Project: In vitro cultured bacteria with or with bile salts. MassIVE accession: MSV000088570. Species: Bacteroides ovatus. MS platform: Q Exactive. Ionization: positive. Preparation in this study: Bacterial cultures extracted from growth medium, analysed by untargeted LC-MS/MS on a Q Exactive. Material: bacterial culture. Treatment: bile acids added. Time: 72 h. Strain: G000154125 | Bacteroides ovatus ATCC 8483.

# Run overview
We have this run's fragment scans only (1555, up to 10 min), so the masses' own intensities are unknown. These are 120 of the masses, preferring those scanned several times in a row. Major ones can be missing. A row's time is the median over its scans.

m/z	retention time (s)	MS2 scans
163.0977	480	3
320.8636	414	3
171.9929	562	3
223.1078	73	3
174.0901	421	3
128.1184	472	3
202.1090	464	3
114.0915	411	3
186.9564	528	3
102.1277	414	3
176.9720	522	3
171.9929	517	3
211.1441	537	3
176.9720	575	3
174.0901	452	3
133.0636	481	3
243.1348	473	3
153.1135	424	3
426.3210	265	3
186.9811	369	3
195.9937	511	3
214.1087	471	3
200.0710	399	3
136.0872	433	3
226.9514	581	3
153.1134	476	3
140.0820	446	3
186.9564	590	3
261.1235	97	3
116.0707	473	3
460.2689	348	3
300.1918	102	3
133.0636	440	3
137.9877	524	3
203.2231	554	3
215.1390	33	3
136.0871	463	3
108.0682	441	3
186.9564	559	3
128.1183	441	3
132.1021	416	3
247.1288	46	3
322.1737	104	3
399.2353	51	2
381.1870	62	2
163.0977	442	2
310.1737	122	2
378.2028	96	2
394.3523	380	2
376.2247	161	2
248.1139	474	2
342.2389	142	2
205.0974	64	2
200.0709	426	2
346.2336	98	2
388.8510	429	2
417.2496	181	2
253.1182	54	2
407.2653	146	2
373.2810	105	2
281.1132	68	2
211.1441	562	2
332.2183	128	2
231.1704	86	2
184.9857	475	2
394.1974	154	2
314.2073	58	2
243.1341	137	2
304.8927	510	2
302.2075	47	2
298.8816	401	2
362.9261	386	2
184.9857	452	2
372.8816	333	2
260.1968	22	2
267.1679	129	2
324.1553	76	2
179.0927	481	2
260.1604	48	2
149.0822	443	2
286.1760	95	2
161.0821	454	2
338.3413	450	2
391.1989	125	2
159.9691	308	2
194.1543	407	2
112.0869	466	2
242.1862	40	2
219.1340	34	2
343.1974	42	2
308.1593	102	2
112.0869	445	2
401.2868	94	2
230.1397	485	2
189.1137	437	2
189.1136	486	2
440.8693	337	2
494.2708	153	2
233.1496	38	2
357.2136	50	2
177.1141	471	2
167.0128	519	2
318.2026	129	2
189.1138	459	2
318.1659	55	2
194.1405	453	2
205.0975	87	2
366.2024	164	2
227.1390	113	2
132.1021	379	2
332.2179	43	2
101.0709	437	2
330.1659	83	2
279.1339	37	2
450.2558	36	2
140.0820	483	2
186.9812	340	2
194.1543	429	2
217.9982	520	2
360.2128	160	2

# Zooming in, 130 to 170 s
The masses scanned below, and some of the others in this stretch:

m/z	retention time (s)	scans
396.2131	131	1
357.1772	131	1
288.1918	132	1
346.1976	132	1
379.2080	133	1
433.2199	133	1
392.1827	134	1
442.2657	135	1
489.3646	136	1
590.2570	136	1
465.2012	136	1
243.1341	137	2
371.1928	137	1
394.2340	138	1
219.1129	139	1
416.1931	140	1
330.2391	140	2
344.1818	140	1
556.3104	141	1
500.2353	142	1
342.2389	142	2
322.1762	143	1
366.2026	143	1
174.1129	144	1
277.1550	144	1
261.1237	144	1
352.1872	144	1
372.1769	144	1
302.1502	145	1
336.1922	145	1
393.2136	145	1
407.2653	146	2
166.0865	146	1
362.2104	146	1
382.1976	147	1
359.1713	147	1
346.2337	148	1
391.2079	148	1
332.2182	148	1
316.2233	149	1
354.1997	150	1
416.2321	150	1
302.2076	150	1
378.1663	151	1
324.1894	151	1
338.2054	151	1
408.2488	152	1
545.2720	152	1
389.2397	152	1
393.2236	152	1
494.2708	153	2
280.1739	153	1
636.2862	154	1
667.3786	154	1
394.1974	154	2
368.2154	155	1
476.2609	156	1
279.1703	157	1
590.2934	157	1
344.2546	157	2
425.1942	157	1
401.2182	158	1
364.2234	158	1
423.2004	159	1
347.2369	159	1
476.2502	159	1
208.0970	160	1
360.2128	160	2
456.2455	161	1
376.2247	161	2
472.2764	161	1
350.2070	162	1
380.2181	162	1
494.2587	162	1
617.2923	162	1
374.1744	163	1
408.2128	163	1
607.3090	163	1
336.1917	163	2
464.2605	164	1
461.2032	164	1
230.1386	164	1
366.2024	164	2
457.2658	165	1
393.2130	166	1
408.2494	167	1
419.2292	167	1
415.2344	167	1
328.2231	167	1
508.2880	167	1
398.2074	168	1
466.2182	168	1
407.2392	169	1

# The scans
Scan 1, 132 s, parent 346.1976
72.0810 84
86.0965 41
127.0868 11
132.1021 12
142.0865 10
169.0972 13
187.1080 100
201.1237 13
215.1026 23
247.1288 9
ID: Likely formula C15H27N3O6 ([M+H]+, ion C15H28N3O6+). Confidence 0.99. Class: Polypeptides.
Assigned peaks:
  72.0810 = C4H10N+
  86.0965 = C5H12N+
  127.0868 = C6H11N2O+
  132.1021 = C6H14NO2+
  142.0865 = C7H12NO2+
  169.0972 = C8H13N2O2+
  187.1080 = C8H15N2O3+
  201.1237 = C9H17N2O3+
  215.1026 = C9H15N2O4+
  247.1288 = C10H19N2O5+ loss of C5H9NO
Possible structures for C15H27N3O6 [M+H]+ (probability):
  Val-Asp-Ile, CCC(C)C(NC(=O)C(CC(=O)O)NC(=O)C(N)C(C)C)C(=O)O (0.09)
  Val-Asp-Leu, CC(C)CC(NC(=O)C(CC(=O)O)NC(=O)C(N)C(C)C)C(=O)O (0.07)
  something else (0.84)

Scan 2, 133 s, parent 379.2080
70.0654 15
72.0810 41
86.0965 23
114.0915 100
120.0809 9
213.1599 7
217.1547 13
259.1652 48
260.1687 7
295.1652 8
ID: Likely formula C16H30N2O8 ([M+H]+, ion C16H31N2O8+). Confidence 0.97. Class: Carboxylic acids and derivatives.
Assigned peaks:
  70.0654 = C4H8N+
  72.0810 = C4H10N+
  86.0965 = C5H12N+
  114.0915 = C6H12NO+
  120.0809 = C8H10N+
  213.1599 = C11H21N2O2+
  217.1547 = C10H21N2O3+
  259.1652 = C12H23N2O4+
  295.1652 = C15H23N2O4+

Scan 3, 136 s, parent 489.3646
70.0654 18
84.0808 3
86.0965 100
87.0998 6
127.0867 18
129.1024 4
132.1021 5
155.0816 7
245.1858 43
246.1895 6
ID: Ion formula C24H49N4O6+; adduct and structure open. Confidence 0.98. Class: Carboxylic acids and derivatives.
Assigned peaks:
  70.0654 = C4H8N+
  86.0965 = C5H12N+
  127.0867 = C6H11N2O+
  129.1024 = C6H13N2O+
  132.1021 = C6H14NO2+
  155.0816 = C7H11N2O2+
  245.1858 = C12H25N2O3+
Possible structures for C12H24N2O3 [2M+H]+ (probability):
  H-Leu-Ile-OH, CCC(C)C(NC(=O)C(N)CC(C)C)C(=O)O (0.27)
  Leucylleucine, CC(C)CC(N)C(=O)NC(CC(C)C)C(=O)O (0.13)
  Isoleucylisoleucine, CCC(C)C(N)C(=O)NC(C(=O)O)C(C)CC (0.11)
  H-Ile-Leu-OH, CCC(C)C(N)C(=O)NC(CC(C)C)C(=O)O (0.09)
  something else (0.40)

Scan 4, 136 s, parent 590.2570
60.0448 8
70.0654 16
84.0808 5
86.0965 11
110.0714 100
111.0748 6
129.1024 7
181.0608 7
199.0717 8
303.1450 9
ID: Ion formula C26H36N7O9+; adduct and structure open. Confidence 0.97. Class: Polypeptides.
Assigned peaks:
  60.0448 = C2H6NO+
  70.0654 = C4H8N+
  84.0808 = C5H10N+
  86.0965 = C5H12N+
  110.0714 = C5H8N3+
  129.1024 = C6H13N2O+
  181.0608 = C8H9N2O3+
  199.0717 = C8H11N2O4+

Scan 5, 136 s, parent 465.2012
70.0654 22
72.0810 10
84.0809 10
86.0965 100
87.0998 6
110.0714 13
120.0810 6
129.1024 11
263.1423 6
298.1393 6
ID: Likely formula C18H32N4O8S ([M+H]+, ion C18H33N4O8S+). Confidence 0.92. Class: Polypeptides.
Assigned peaks:
  70.0654 = C4H8N+
  72.0810 = C4H10N+
  84.0809 = C5H10N+
  86.0965 = C5H12N+
  110.0714 = C5H8N3+
  120.0810 = C8H10N+
  129.1024 = C6H13N2O+
  263.1423 = C11H23N2O3S+
  298.1393 = C13H20N3O5+

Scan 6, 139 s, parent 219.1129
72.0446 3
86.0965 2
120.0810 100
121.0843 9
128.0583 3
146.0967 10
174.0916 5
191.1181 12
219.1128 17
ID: Ion formula C12H15N2O2+; adduct and structure open. Confidence 1.00. Class: Carboxylic acids and derivatives.
Assigned peaks:
  120.0810 = C8H10N+ loss of C4H5NO2
  146.0967 = C10H12N+ loss of C2H3NO2
  174.0916 = C11H12NO+ loss of CH3NO
  191.1181 = C11H15N2O+ loss of CO
  219.1128 = C12H15N2O2+ (precursor)
Possible structures for C12H14N2O2 [M+H]+ (probability):
  Cyclo(L-Phe-Ala), CC1NC(=O)C(Cc2ccccc2)NC1=O (0.46)
  something else (0.54)

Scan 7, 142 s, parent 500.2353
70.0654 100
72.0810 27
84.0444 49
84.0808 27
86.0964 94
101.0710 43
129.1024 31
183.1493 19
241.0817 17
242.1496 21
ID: Likely formula C21H33N5O9 ([M+H]+, ion C21H34N5O9+). Confidence 0.73.
Assigned peaks:
  70.0654 = C4H8N+
  72.0810 = C4H10N+
  84.0444 = C4H6NO+
  84.0808 = C5H10N+
  86.0964 = C5H12N+
  101.0710 = C4H9N2O+
  129.1024 = C6H13N2O+
  183.1493 = C10H19N2O+
  241.0817 = C10H13N2O5+
  242.1496 = C11H20N3O3+

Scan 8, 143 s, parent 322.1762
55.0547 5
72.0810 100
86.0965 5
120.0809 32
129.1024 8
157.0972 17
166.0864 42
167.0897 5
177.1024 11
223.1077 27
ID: Ion formula C16H24N3O4+; adduct and structure open. Confidence 1.00. Class: Polypeptides.
Assigned peaks:
  55.0547 = C4H7+
  72.0810 = C4H10N+
  86.0965 = C5H12N+
  120.0809 = C8H10N+
  129.1024 = C6H13N2O+
  157.0972 = C7H13N2O2+
  166.0864 = C9H12NO2+
  177.1024 = C10H13N2O+
  223.1077 = C11H15N2O3+ loss of C5H9NO

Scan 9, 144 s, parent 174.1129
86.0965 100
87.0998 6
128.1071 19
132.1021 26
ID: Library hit: N-acetyl-l-leucine; C8H15NO3; [M+H]+; CC(=O)NC(CC(C)C)C(=O)O. Stereochemistry is not determined. Belongs to Carboxylic acids and derivatives.
Assigned peaks:
  86.0965 = C5H12N+ loss of C3H4O3
  128.1071 = C7H14NO+ loss of CH2O2
  132.1021 = C6H14NO2+ loss of C2H2O

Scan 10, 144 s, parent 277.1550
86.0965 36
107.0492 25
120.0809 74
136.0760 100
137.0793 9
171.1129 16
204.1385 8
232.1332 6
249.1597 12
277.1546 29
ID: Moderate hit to Cyclo(Tyr-Leu), CC(C)CC1NC(=O)C(Cc2ccc(O)cc2)NC1=O; C15H20N2O3 as [M+H]+. The formula is firmer than the structure. Belongs to Organic acids and derivatives / Carboxylic acids and derivatives.
Assigned peaks:
  86.0965 = C5H12N+
  107.0492 = C7H7O+
  136.0760 = C8H10NO+
  171.1129 = C8H15N2O2+
  204.1385 = C13H18NO+ loss of C2H3NO2
  232.1332 = C14H18NO2+ loss of CH3NO
  249.1597 = C14H21N2O2+ loss of CO
  277.1546 = C15H21N2O3+ (precursor)

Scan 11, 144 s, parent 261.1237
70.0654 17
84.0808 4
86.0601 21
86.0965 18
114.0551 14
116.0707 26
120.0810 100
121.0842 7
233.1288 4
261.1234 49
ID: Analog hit: Prolylyphenylalanine | O=C(O)C(Cc1ccccc1)N=C(O)C1CCCN1 | [M+H-H2O]+ | delta +15.9949 | +O. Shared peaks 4, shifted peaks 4. That gives C14H17N2O3+. Treat the relationship as a lead only.
Assigned peaks:
  70.0654 = C4H8N+
  86.0601 = C4H8NO+
  86.0965 = C5H12N+
  114.0551 = C5H8NO2+
  120.0810 = C8H10N+
  233.1288 = C13H17N2O2+ loss of CO
  261.1234 = C14H17N2O3+ (precursor)

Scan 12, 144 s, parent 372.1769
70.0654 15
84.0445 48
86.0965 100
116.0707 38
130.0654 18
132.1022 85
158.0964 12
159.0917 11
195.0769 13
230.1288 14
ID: Ion formula C16H26N3O7+; adduct and structure open. Confidence 1.00.
Assigned peaks:
  70.0654 = C4H8N+
  84.0445 = C4H6NO+
  86.0965 = C5H12N+
  116.0707 = C5H10NO2+
  130.0654 = C9H8N+
  132.1022 = C6H14NO2+
  158.0964 = C11H12N+
  159.0917 = C10H11N2+
  195.0769 = C9H11N2O3+
  230.1288 = C13H16N3O+
Possible structures for C16H27N3O8 [M+H-H2O]+ (probability):
  Glu-Glu-Leu, CC(C)CC(NC(=O)C(CCC(=O)O)NC(=O)C(N)CCC(=O)O)C(=O)O (0.10)
  Glu-Glu-Ile, CCC(C)C(NC(=O)C(CCC(=O)O)NC(=O)C(N)CCC(=O)O)C(=O)O (0.04)
  something else (0.86)

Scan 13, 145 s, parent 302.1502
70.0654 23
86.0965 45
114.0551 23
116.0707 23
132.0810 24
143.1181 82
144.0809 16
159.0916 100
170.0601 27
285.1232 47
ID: [M+H]+ of C16H19N3O3; probably trp-pro, NC(Cc1c[nH]c2ccccc12)C(=O)N1CCCC1C(=O)O or a near isomer. Confidence 0.80. Class: Carboxylic acids and derivatives.
Assigned peaks:
  70.0654 = C4H8N+
  86.0965 = C5H12N+
  114.0551 = C5H8NO2+
  116.0707 = C5H10NO2+
  132.0810 = C9H10N+
  143.1181 = C7H15N2O+
  144.0809 = C10H10N+
  159.0916 = C10H11N2+
  170.0601 = C11H8NO+
  285.1232 = C16H17N2O3+ loss of NH3

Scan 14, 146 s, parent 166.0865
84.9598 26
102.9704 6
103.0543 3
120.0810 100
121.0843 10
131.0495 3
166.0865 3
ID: Ion formula C9H12NO2+; adduct and structure open. Possibly formed in the source. Confidence 1.00.
Assigned peaks:
  120.0810 = C8H10N+ loss of CH2O2
  166.0865 = C9H12NO2+ (precursor)

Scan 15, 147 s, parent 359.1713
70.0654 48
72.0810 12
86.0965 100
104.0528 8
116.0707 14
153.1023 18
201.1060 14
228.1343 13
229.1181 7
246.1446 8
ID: Likely formula C18H22N4O4 ([M+H]+, ion C18H23N4O4+). Confidence 0.71.
Assigned peaks:
  70.0654 = C4H8N+
  72.0810 = C4H10N+
  86.0965 = C5H12N+
  116.0707 = C5H10NO2+
  153.1023 = C8H13N2O+
  228.1343 = C10H18N3O3+
  229.1181 = C10H17N2O4+
Possible structures for C18H22N4O4 [M+H]+ (probability):
  NC(Cc1c[nH]c2ccccc12)C(=O)NCC(=O)N1CCCC1C(=O)O (0.26)
  something else (0.74)

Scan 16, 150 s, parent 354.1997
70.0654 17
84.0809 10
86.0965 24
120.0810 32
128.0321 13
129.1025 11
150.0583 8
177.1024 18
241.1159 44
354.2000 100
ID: Likely formula C15H29N3O5 ([M+Na]+, ion C15H29N3NaO5+). Confidence 0.89.
Assigned peaks:
  70.0654 = C4H8N+
  84.0809 = C5H10N+
  86.0965 = C5H12N+
  120.0810 = C8H10N+
  128.0321 = C3H7NNaO3+
  129.1025 = C6H13N2O+
  177.1024 = C10H13N2O+
  241.1159 = C9H18N2NaO4+
  354.2000 = C15H29N3NaO5+ (precursor)

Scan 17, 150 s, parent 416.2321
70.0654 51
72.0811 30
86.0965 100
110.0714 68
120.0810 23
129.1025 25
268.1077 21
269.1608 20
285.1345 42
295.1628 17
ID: Low-mass fragments fit 129.1025 C6H13N2O+, 120.0810 C8H10N+, 110.0714 C5H8N3+, 86.0965 C5H12N+, 72.0811 C4H10N+, 70.0654 C4H8N+. Possible markers: 120.0810 (phenylalanine immonium), 110.0714 (histidine immonium), 86.0965 (leucine or isoleucine immonium).

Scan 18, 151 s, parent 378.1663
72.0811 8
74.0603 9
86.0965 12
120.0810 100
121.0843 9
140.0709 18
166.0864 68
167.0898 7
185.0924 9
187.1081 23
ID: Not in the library, but it fragments like Glu-Val-Phe (CC(C)C(NC(=O)C(N)CCC(=O)O)C(=O)NC(Cc1ccccc1)C(=O)O) offset by -16.0313 = -CH4. (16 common, 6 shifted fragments) Formula C18H23N3O6, [M+H]+. The formula is firmer than the structure.
Assigned peaks:
  72.0811 = C4H10N+
  74.0603 = C3H8NO+
  86.0965 = C5H12N+
  120.0810 = C8H10N+
  140.0709 = C7H10NO2+
  166.0864 = C9H12NO2+
  185.0924 = C8H13N2O3+

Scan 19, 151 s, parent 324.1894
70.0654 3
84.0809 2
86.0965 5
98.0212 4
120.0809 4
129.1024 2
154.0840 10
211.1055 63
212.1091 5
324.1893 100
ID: Likely formula C14H27N3O4 ([M+Na]+, ion C14H27N3NaO4+). Confidence 0.98.
Assigned peaks:
  70.0654 = C4H8N+
  86.0965 = C5H12N+
  98.0212 = C2H5NNaO2+
  120.0809 = C8H10N+
  154.0840 = C6H13NNaO2+
  211.1055 = C8H16N2NaO3+
  324.1893 = C14H27N3NaO4+ (precursor)

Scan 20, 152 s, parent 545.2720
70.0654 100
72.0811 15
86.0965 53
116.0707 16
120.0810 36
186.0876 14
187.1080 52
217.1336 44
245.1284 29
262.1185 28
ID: Low-mass fragments fit 120.0810 C8H10N+, 116.0707 C5H10NO2+, 86.0965 C5H12N+, 72.0811 C4H10N+, 70.0654 C4H8N+. Possible markers: 120.0810 (phenylalanine immonium), 86.0965 (leucine or isoleucine immonium), 70.0654 (proline immonium).

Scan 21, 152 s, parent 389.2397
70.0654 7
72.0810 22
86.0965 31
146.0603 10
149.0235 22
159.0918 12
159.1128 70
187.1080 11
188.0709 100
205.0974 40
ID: Likely formula C17H32N4O6 ([M+H]+, ion C17H33N4O6+). Confidence 0.79. Class: Polypeptides. A better scan would help confirm this.
Assigned peaks:
  70.0654 = C4H8N+
  72.0810 = C4H10N+
  86.0965 = C5H12N+
  146.0603 = C9H8NO+
  149.0235 = C8H5O3+
  159.0918 = C10H11N2+
  159.1128 = C7H15N2O2+
  187.1080 = C8H15N2O3+
  188.0709 = C11H10NO2+
  205.0974 = C11H13N2O2+

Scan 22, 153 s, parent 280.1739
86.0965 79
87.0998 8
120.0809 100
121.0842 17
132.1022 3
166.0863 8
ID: Best ion formula, uncertain: C15H23N2O3+. The selected precursor is its M+1 isotope peak. Confidence 0.55.

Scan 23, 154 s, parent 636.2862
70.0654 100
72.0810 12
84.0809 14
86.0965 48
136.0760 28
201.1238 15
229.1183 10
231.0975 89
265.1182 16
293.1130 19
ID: Likely formula C29H41N5O11 ([M+H]+, ion C29H42N5O11+). Confidence 0.96. Class: Polypeptides.
Assigned peaks:
  70.0654 = C4H8N+
  72.0810 = C4H10N+
  84.0809 = C5H10N+
  86.0965 = C5H12N+
  136.0760 = C8H10NO+
  201.1238 = C9H17N2O3+
  229.1183 = C10H17N2O4+
  231.0975 = C9H15N2O5+
  265.1182 = C13H17N2O4+
  293.1130 = C14H17N2O5+

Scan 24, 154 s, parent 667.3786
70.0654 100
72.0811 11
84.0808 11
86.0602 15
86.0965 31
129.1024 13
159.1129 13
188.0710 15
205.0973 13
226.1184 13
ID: Low-mass fragments fit 159.1129 C7H15N2O2+, 129.1024 C6H13N2O+, 86.0965 C5H12N+, 86.0602 C4H8NO+, 84.0808 C5H10N+, 72.0811 C4H10N+, 70.0654 C4H8N+. Possible markers: 86.0965 (leucine or isoleucine immonium), 70.0654 (proline immonium).

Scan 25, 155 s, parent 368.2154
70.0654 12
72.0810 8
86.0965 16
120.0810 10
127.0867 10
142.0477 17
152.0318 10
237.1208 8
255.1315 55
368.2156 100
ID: Likely formula C16H31N3O5 ([M+Na]+, ion C16H31N3NaO5+). Confidence 0.90.
Assigned peaks:
  70.0654 = C4H8N+
  72.0810 = C4H10N+
  86.0965 = C5H12N+
  120.0810 = C8H10N+
  127.0867 = C6H11N2O+
  142.0477 = C4H9NNaO3+
  152.0318 = C5H7NNaO3+
  237.1208 = C10H18N2NaO3+
  255.1315 = C10H20N2NaO4+
  368.2156 = C16H31N3NaO5+ (precursor)

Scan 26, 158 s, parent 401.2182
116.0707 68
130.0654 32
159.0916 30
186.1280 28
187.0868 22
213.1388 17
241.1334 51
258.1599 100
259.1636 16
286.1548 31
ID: [M+H]+ of C21H28N4O4; probably CC(C)C(NC(=O)C(N)Cc1c[nH]c2ccccc12)C(=O)N1CCCC1C(=O)O or a near isomer. Confidence 0.77. Class: Carboxylic acids and derivatives.
Assigned peaks:
  116.0707 = C5H10NO2+
  130.0654 = C9H8N+
  159.0916 = C10H11N2+
  186.1280 = C13H16N+
  187.0868 = C11H11N2O+
  213.1388 = C14H17N2+
  241.1334 = C15H17N2O+
  258.1599 = C15H20N3O+
  286.1548 = C16H20N3O2+

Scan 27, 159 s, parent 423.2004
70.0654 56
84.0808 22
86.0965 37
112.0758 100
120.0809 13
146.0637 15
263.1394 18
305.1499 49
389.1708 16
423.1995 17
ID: Comes out with scan 26, and together they fit one molecule, C21H28N4O4, as [M+H]+ there and [M+Na]+ here. Without that clue: Low-mass fragments fit 120.0809 C8H10N+, 112.0758 C6H10NO+, 86.0965 C5H12N+, 84.0808 C5H10N+, 70.0654 C4H8N+. Possible markers: 86.0965 (leucine or isoleucine immonium), 84.0808 (lysine or pipecolate immonium), 70.0654 (proline immonium).

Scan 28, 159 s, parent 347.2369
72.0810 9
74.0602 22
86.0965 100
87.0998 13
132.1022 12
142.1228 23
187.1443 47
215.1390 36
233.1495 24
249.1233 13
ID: Likely formula C16H31N3O5 ([M+H]+, ion C16H32N3O5+). The selected precursor is its M+1 isotope peak. Confidence 0.86.

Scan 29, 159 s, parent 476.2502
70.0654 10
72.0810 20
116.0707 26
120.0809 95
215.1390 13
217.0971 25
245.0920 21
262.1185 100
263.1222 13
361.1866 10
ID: Likely formula C23H33N5O6 ([M+H]+, ion C23H34N5O6+). Confidence 1.00. Class: Carboxylic acids and derivatives.
Assigned peaks:
  70.0654 = C4H8N+
  72.0810 = C4H10N+
  116.0707 = C5H10NO2+
  120.0809 = C8H10N+
  215.1390 = C10H19N2O3+
  217.0971 = C12H13N2O2+
  245.0920 = C13H13N2O3+
  262.1185 = C13H16N3O3+
  361.1866 = C18H25N4O4+
Possible structures for C23H33N5O6 [M+H]+ (probability):
  CC(C)C(NC(=O)C(CC(N)=O)NC(=O)C(N)Cc1ccccc1)C(=O)N1CCCC1C(=O)O (in silico) (0.21)
  something else (0.79)

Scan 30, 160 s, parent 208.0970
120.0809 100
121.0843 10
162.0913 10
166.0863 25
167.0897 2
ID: Level 2: N-acetylphenylalanine | C11H13NO3 | [M+H]+ | CC(=O)NC(Cc1ccccc1)C(=O)O. (Carboxylic acids and derivatives).
Assigned peaks:
  120.0809 = C8H10N+ phenylalanine immonium
  162.0913 = C10H12NO+ loss of CH2O2
  166.0863 = C9H12NO2+ loss of C2H2O

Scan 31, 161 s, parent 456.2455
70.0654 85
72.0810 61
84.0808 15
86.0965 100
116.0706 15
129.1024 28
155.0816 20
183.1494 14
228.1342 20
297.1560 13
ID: Best ion formula, uncertain: C20H34N5O7+. Confidence 0.75.
Assigned peaks:
  70.0654 = C4H8N+
  72.0810 = C4H10N+
  84.0808 = C5H10N+
  86.0965 = C5H12N+
  116.0706 = C5H10NO2+
  129.1024 = C6H13N2O+
  155.0816 = C7H11N2O2+
  183.1494 = C10H19N2O+
  228.1342 = C10H18N3O3+
  297.1560 = C13H21N4O4+

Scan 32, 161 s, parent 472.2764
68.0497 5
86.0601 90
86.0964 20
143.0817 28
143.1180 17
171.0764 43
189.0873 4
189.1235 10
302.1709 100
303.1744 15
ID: Likely formula C21H37N5O7 ([M+H]+, ion C21H38N5O7+). Confidence 0.97. Class: Carboxylic acids and derivatives.
Assigned peaks:
  68.0497 = C4H6N+
  86.0601 = C4H8NO+
  86.0964 = C5H12N+
  143.0817 = C6H11N2O2+
  143.1180 = C7H15N2O+
  171.0764 = C7H11N2O3+
  189.1235 = C8H17N2O3+
  302.1709 = C13H24N3O5+

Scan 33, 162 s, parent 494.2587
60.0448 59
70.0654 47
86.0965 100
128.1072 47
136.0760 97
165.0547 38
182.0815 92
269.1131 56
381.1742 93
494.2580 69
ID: Appears at about the same time as scan 32, and the two masses fit one molecule, C21H37N5O7, as [M+H]+ there and [M+Na]+ here. That would make the ion C21H37N5NaO7+.
Assigned peaks:
  60.0448 = C2H6NO+
  70.0654 = C4H8N+
  86.0965 = C5H12N+
  128.1072 = C7H14NO+
  136.0760 = C8H10NO+
  165.0547 = C9H9O3+
  182.0815 = C9H12NO3+
  269.1131 = C12H17N2O5+
  381.1742 = C15H26N4NaO6+
  494.2580 = C21H37N5NaO7+ (precursor)

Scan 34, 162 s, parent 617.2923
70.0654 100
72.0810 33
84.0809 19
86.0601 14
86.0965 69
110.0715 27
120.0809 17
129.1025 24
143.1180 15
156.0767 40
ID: Best ion formula, uncertain: C29H41N6O9+. Another ion of the same compound would help confirm this. Confidence 0.60.
Assigned peaks:
  70.0654 = C4H8N+
  72.0810 = C4H10N+
  84.0809 = C5H10N+
  86.0601 = C4H8NO+
  86.0965 = C5H12N+
  110.0715 = C5H8N3+
  120.0809 = C8H10N+
  129.1025 = C6H13N2O+
  143.1180 = C7H15N2O+
  156.0767 = C6H10N3O2+

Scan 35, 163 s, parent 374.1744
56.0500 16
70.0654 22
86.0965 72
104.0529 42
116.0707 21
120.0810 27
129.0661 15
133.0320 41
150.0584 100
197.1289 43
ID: Ion formula C16H28N3O5S+; adduct and structure open. Confidence 0.97.
Assigned peaks:
  56.0500 = C3H6N+
  70.0654 = C4H8N+
  86.0965 = C5H12N+
  104.0529 = C4H10NS+
  116.0707 = C5H10NO2+
  120.0810 = C8H10N+
  129.0661 = C5H9N2O2+
  133.0320 = C5H9O2S+
  150.0584 = C5H12NO2S+
  197.1289 = C10H17N2O2+

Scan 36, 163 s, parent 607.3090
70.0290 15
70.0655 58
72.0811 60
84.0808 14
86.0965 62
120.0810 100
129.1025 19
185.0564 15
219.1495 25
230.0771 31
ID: Likely formula C28H42N6O9 ([M+H]+, ion C28H43N6O9+). Confidence 0.93.
Assigned peaks:
  70.0290 = C3H4NO+
  70.0655 = C4H8N+
  72.0811 = C4H10N+
  84.0808 = C5H10N+
  86.0965 = C5H12N+
  120.0810 = C8H10N+
  129.1025 = C6H13N2O+
  219.1495 = C13H19N2O+
  230.0771 = C8H12N3O5+
Possible structures for C28H42N6O9 [M+H]+ (probability):
  CCC(C)C(NC(=O)C(CC(=O)O)NC(=O)C(CC(N)=O)NC(=O)C(NC(=O)C(N)Cc1ccccc1)C(C)C)C(=O)O (in silico) (0.07)
  CC(C)CC(NC(=O)C(CC(=O)O)NC(=O)C(CC(N)=O)NC(=O)C(NC(=O)C(N)Cc1ccccc1)C(C)C)C(=O)O (in silico) (0.04)
  something else (0.89)

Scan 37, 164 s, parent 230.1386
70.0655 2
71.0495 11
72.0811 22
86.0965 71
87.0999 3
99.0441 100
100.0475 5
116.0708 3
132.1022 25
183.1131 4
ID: Likely formula C11H19NO4 ([M+H]+, ion C11H20NO4+). Confidence 1.00.
Assigned peaks:
  71.0495 = C4H7O+
  72.0811 = C4H10N+
  86.0965 = C5H12N+
  99.0441 = C5H7O2+
  132.1022 = C6H14NO2+ loss of C5H6O2
Possible structures for C11H19NO4 [M+H]+ (probability):
  4-methyl-2-(4-oxopentanoylamino)pentanoic acid, CC(=O)CCC(=O)NC(CC(C)C)C(=O)O (0.24)
  3-methyl-2-(4-oxopentanoylamino)pentanoic acid, CCC(C)C(NC(=O)CCC(C)=O)C(=O)O (in silico) (0.03)
  something else (0.73)

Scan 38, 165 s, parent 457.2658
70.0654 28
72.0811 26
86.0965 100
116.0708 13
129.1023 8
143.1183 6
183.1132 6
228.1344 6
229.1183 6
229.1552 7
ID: Ion formula C21H37N4O7+; adduct and structure open. Confidence 0.99.
Assigned peaks:
  70.0654 = C4H8N+
  72.0811 = C4H10N+
  86.0965 = C5H12N+
  116.0708 = C5H10NO2+
  129.1023 = C6H13N2O+
  143.1183 = C7H15N2O+
  183.1132 = C9H15N2O2+
  228.1344 = C10H18N3O3+
  229.1183 = C10H17N2O4+
  229.1552 = C11H21N2O3+

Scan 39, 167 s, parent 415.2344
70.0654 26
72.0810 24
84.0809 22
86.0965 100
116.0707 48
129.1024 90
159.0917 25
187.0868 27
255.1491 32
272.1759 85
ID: [M+H]+ of C22H30N4O4; a weak lead is CCC(C)C(NC(=O)C(N)Cc1c[nH]c2ccccc12)C(=O)N1CCCC1C(=O)O or something close to it. Confidence 0.50. Class: Carboxylic acids and derivatives.
Assigned peaks:
  70.0654 = C4H8N+
  72.0810 = C4H10N+
  84.0809 = C5H10N+
  86.0965 = C5H12N+
  116.0707 = C5H10NO2+
  129.1024 = C6H13N2O+
  159.0917 = C10H11N2+
  187.0868 = C11H11N2O+
  255.1491 = C16H19N2O+
  272.1759 = C16H22N3O+

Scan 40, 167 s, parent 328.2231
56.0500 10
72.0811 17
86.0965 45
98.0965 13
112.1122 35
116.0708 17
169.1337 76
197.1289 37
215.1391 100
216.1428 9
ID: Likely formula C16H29N3O4 ([M+H]+, ion C16H30N3O4+). Confidence 0.85. Class: Carboxylic acids and derivatives.
Assigned peaks:
  56.0500 = C3H6N+
  72.0811 = C4H10N+
  86.0965 = C5H12N+
  98.0965 = C6H12N+
  112.1122 = C7H14N+
  116.0708 = C5H10NO2+
  169.1337 = C9H17N2O+
  197.1289 = C10H17N2O2+
  215.1391 = C10H19N2O3+

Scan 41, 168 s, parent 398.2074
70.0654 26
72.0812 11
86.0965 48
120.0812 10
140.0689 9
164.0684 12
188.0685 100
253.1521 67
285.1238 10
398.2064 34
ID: Likely formula C17H33N3O4S ([M+Na]+, ion C17H33N3NaO4S+). Another ion of the same compound would help confirm this. Confidence 0.76.
Assigned peaks:
  70.0654 = C4H8N+
  72.0812 = C4H10N+
  86.0965 = C5H12N+
  120.0812 = C8H10N+
  140.0689 = C5H11NNaO2+
  164.0684 = C7H11NNaO2+
  253.1521 = C11H22N2NaO3+
  285.1238 = C11H22N2NaO3S+
  398.2064 = C17H33N3NaO4S+ (precursor)

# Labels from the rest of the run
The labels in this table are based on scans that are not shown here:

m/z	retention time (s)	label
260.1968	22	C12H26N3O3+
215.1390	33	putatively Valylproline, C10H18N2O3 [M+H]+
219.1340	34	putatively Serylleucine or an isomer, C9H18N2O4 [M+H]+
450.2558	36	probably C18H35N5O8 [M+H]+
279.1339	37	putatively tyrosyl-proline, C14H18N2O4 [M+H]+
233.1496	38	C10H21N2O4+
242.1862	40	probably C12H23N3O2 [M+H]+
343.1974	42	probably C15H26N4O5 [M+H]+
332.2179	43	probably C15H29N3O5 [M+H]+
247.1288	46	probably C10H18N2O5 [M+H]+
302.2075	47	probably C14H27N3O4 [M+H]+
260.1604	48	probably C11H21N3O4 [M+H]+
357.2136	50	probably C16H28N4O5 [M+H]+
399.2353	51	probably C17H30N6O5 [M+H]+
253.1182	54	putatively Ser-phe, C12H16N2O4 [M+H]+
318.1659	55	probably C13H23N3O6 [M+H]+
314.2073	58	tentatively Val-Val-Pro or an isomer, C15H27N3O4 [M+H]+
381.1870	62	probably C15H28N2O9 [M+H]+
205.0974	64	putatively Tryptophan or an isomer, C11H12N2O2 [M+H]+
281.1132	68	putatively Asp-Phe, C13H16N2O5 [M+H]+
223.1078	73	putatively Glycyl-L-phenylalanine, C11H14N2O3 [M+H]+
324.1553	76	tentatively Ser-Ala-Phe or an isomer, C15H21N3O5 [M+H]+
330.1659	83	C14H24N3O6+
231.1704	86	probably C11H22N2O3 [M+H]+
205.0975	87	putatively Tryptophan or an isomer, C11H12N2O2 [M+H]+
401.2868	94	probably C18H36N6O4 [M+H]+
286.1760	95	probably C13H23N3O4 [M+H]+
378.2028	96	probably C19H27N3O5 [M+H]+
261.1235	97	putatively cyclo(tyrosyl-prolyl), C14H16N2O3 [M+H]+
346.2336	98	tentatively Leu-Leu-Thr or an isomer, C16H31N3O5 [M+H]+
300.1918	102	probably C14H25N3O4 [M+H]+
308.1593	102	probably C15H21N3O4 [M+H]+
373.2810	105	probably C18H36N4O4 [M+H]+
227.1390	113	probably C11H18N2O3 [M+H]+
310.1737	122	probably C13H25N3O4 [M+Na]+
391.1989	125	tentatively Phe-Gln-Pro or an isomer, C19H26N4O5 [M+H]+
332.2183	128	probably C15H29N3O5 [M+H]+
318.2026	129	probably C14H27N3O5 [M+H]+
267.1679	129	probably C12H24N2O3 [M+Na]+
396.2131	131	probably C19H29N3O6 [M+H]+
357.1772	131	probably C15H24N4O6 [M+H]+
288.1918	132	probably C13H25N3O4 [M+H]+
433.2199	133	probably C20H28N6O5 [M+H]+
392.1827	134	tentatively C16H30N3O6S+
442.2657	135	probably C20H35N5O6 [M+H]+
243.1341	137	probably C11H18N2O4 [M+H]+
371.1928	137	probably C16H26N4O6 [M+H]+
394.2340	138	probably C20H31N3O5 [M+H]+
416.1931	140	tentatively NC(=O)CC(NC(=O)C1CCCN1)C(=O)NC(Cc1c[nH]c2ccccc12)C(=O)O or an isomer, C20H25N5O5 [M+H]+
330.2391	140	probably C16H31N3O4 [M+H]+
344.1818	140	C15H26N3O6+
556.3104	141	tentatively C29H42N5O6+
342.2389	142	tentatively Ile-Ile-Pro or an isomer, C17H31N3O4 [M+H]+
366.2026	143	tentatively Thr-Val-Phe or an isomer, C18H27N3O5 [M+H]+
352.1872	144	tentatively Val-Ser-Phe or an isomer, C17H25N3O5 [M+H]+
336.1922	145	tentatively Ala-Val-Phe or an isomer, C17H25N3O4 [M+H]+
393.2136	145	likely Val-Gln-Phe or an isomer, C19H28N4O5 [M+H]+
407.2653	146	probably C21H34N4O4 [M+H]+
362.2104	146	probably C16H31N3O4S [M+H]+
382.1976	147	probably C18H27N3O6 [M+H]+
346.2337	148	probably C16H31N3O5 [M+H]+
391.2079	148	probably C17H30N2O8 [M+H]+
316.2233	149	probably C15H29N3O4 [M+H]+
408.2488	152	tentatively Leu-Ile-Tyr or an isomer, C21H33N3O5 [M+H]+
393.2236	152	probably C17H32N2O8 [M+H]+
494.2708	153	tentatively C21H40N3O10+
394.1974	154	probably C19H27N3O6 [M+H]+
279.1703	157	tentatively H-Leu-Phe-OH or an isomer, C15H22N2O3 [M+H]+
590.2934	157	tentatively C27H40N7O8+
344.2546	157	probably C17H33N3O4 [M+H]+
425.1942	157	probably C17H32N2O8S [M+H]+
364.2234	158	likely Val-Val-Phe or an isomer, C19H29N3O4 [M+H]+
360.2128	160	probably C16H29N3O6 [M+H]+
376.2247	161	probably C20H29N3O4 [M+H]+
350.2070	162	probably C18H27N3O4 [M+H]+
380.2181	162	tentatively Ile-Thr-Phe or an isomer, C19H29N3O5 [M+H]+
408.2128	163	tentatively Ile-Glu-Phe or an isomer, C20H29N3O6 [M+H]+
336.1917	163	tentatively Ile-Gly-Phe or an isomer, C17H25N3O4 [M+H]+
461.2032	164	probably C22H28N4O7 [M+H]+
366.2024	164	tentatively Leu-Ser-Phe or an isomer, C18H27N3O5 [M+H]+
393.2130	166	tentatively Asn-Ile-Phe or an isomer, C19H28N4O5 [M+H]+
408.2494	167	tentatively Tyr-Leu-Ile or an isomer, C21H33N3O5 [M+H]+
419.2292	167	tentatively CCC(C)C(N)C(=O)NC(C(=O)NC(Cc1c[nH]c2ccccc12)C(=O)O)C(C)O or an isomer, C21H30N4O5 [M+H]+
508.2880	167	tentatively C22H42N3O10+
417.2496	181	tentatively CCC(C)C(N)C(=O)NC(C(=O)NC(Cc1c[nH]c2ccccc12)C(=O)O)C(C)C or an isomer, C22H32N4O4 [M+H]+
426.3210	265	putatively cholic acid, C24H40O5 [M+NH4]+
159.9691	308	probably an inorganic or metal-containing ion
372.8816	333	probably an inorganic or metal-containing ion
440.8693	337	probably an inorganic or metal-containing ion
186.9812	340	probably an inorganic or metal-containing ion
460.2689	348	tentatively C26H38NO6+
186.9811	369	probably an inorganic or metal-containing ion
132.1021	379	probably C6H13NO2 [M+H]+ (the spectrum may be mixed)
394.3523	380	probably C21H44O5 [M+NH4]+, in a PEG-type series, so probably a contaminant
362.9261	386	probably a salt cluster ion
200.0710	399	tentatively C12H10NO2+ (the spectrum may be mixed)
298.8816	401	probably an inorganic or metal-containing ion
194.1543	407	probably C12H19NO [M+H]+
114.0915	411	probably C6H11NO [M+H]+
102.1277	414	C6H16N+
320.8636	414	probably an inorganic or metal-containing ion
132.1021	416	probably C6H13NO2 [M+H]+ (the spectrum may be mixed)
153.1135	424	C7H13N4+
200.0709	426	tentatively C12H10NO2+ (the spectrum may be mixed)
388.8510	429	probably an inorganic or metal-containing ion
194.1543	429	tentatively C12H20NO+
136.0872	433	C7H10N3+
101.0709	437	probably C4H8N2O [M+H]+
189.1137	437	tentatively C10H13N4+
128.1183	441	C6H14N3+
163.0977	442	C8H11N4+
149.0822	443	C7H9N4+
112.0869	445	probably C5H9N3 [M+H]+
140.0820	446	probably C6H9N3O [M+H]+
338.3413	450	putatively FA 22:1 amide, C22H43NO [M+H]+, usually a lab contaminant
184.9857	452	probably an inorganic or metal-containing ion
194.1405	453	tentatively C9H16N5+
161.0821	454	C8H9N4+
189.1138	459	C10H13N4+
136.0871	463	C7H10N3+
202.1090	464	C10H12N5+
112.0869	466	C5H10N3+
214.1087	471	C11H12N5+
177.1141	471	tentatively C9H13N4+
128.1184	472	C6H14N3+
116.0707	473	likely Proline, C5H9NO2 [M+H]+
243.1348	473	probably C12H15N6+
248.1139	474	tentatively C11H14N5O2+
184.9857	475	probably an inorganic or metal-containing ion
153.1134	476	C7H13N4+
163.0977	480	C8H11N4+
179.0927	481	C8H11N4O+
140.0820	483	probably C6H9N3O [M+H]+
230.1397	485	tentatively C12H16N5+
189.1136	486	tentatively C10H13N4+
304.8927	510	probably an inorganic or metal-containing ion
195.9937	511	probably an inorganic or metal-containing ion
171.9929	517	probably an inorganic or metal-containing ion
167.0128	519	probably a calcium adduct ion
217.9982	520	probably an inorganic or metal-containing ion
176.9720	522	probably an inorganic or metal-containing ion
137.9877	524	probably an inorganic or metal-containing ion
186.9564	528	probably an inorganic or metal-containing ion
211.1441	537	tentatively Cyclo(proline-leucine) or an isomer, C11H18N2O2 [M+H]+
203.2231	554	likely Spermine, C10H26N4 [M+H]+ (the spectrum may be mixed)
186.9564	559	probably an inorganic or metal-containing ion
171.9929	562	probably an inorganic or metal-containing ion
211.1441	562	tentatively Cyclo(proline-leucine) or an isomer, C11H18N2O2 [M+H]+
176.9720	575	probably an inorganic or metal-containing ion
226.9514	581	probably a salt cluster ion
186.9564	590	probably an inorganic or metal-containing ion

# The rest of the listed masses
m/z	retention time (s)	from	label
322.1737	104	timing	probably [M+Na]+ of the molecule that gives 300.1918 (C14H25N3O4)
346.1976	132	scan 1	probably C15H27N3O6 [M+H]+
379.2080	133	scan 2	probably C16H30N2O8 [M+H]+
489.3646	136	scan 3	C24H49N4O6+
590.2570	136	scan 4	C26H36N7O9+
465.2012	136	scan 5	probably C18H32N4O8S [M+H]+
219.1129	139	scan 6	C12H15N2O2+
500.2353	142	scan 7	probably C21H33N5O9 [M+H]+
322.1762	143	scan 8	C16H24N3O4+
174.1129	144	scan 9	putatively N-acetyl-l-leucine or an isomer, C8H15NO3 [M+H]+
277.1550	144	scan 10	tentatively Cyclo(Tyr-Leu) or an isomer, C15H20N2O3 [M+H]+
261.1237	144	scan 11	C14H17N2O3+
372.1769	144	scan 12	C16H26N3O7+
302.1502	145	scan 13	likely trp-pro or an isomer, C16H19N3O3 [M+H]+
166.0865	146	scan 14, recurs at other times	C9H12NO2+ (perhaps background, or a peak's tail)
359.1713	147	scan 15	probably C18H22N4O4 [M+H]+
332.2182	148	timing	probably [M+H]+ of the molecule that gives 354.1997 (C15H29N3O5)
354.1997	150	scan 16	probably C15H29N3O5 [M+Na]+
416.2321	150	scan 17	not assigned
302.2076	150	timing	probably [M+H]+ of the molecule that gives 324.1894 (C14H27N3O4)
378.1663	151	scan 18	probably C18H23N3O6 [M+H]+
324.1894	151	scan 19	probably C14H27N3O4 [M+Na]+
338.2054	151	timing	probably [M+Na]+ of the molecule that gives 316.2233 (C15H29N3O4)
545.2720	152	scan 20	not assigned
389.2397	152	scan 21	probably C17H32N4O6 [M+H]+
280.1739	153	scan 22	perhaps an isotope peak of C15H23N2O3+
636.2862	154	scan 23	probably C29H41N5O11 [M+H]+
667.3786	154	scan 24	not assigned
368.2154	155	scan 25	probably C16H31N3O5 [M+Na]+
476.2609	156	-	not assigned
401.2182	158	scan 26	likely CC(C)C(NC(=O)C(N)Cc1c[nH]c2ccccc12)C(=O)N1CCCC1C(=O)O or an isomer, C21H28N4O4 [M+H]+
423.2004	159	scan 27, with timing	probably [M+Na]+ of the molecule that gives 401.2182 (C21H28N4O4)
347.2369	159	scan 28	perhaps an isotope peak of C16H32N3O5+
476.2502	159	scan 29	probably C23H33N5O6 [M+H]+
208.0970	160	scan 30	putatively N-acetylphenylalanine, C11H13NO3 [M+H]+
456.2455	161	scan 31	tentatively C20H34N5O7+
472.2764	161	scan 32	probably C21H37N5O7 [M+H]+
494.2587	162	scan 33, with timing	probably [M+Na]+ of the molecule that gives 472.2764 (C21H37N5O7)
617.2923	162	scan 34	tentatively C29H41N6O9+
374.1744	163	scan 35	C16H28N3O5S+
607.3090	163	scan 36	probably C28H42N6O9 [M+H]+
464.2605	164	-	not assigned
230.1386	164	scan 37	probably C11H19NO4 [M+H]+
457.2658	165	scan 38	C21H37N4O7+
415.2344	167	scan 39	tentatively CCC(C)C(NC(=O)C(N)Cc1c[nH]c2ccccc12)C(=O)N1CCCC1C(=O)O or an isomer, C22H30N4O4 [M+H]+
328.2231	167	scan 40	probably C16H29N3O4 [M+H]+
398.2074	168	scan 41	probably C17H33N3O4S [M+Na]+
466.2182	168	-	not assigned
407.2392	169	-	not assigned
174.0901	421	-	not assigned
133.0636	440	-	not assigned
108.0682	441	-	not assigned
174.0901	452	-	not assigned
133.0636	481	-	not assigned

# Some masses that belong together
- At 102 s, 2 masses probably come from one molecule, C14H25N3O4: 300.1918 [M+H]+ and 322.1737 [M+Na]+.
- At 149 s, 2 masses probably come from one molecule, C15H29N3O4: 316.2233 [M+H]+ and 338.2054 [M+Na]+.
- At 150 s, 2 masses probably come from one molecule, C15H29N3O5: 354.1997 [M+Na]+ and 332.2182 [M+H]+.
- At 151 s, 2 masses probably come from one molecule, C14H27N3O4: 324.1894 [M+Na]+ and 302.2076 [M+H]+.
- At 158 s, 2 masses probably come from one molecule, likely CC(C)C(NC(=O)C(N)Cc1c[nH]c2ccccc12)C(=O)N1CCCC1C(=O)O or an isomer (C21H28N4O4): 401.2182 [M+H]+ and 423.2004 [M+Na]+.
- At 161 s, 2 masses probably come from one molecule, C21H37N5O7: 472.2764 [M+H]+ and 494.2587 [M+Na]+.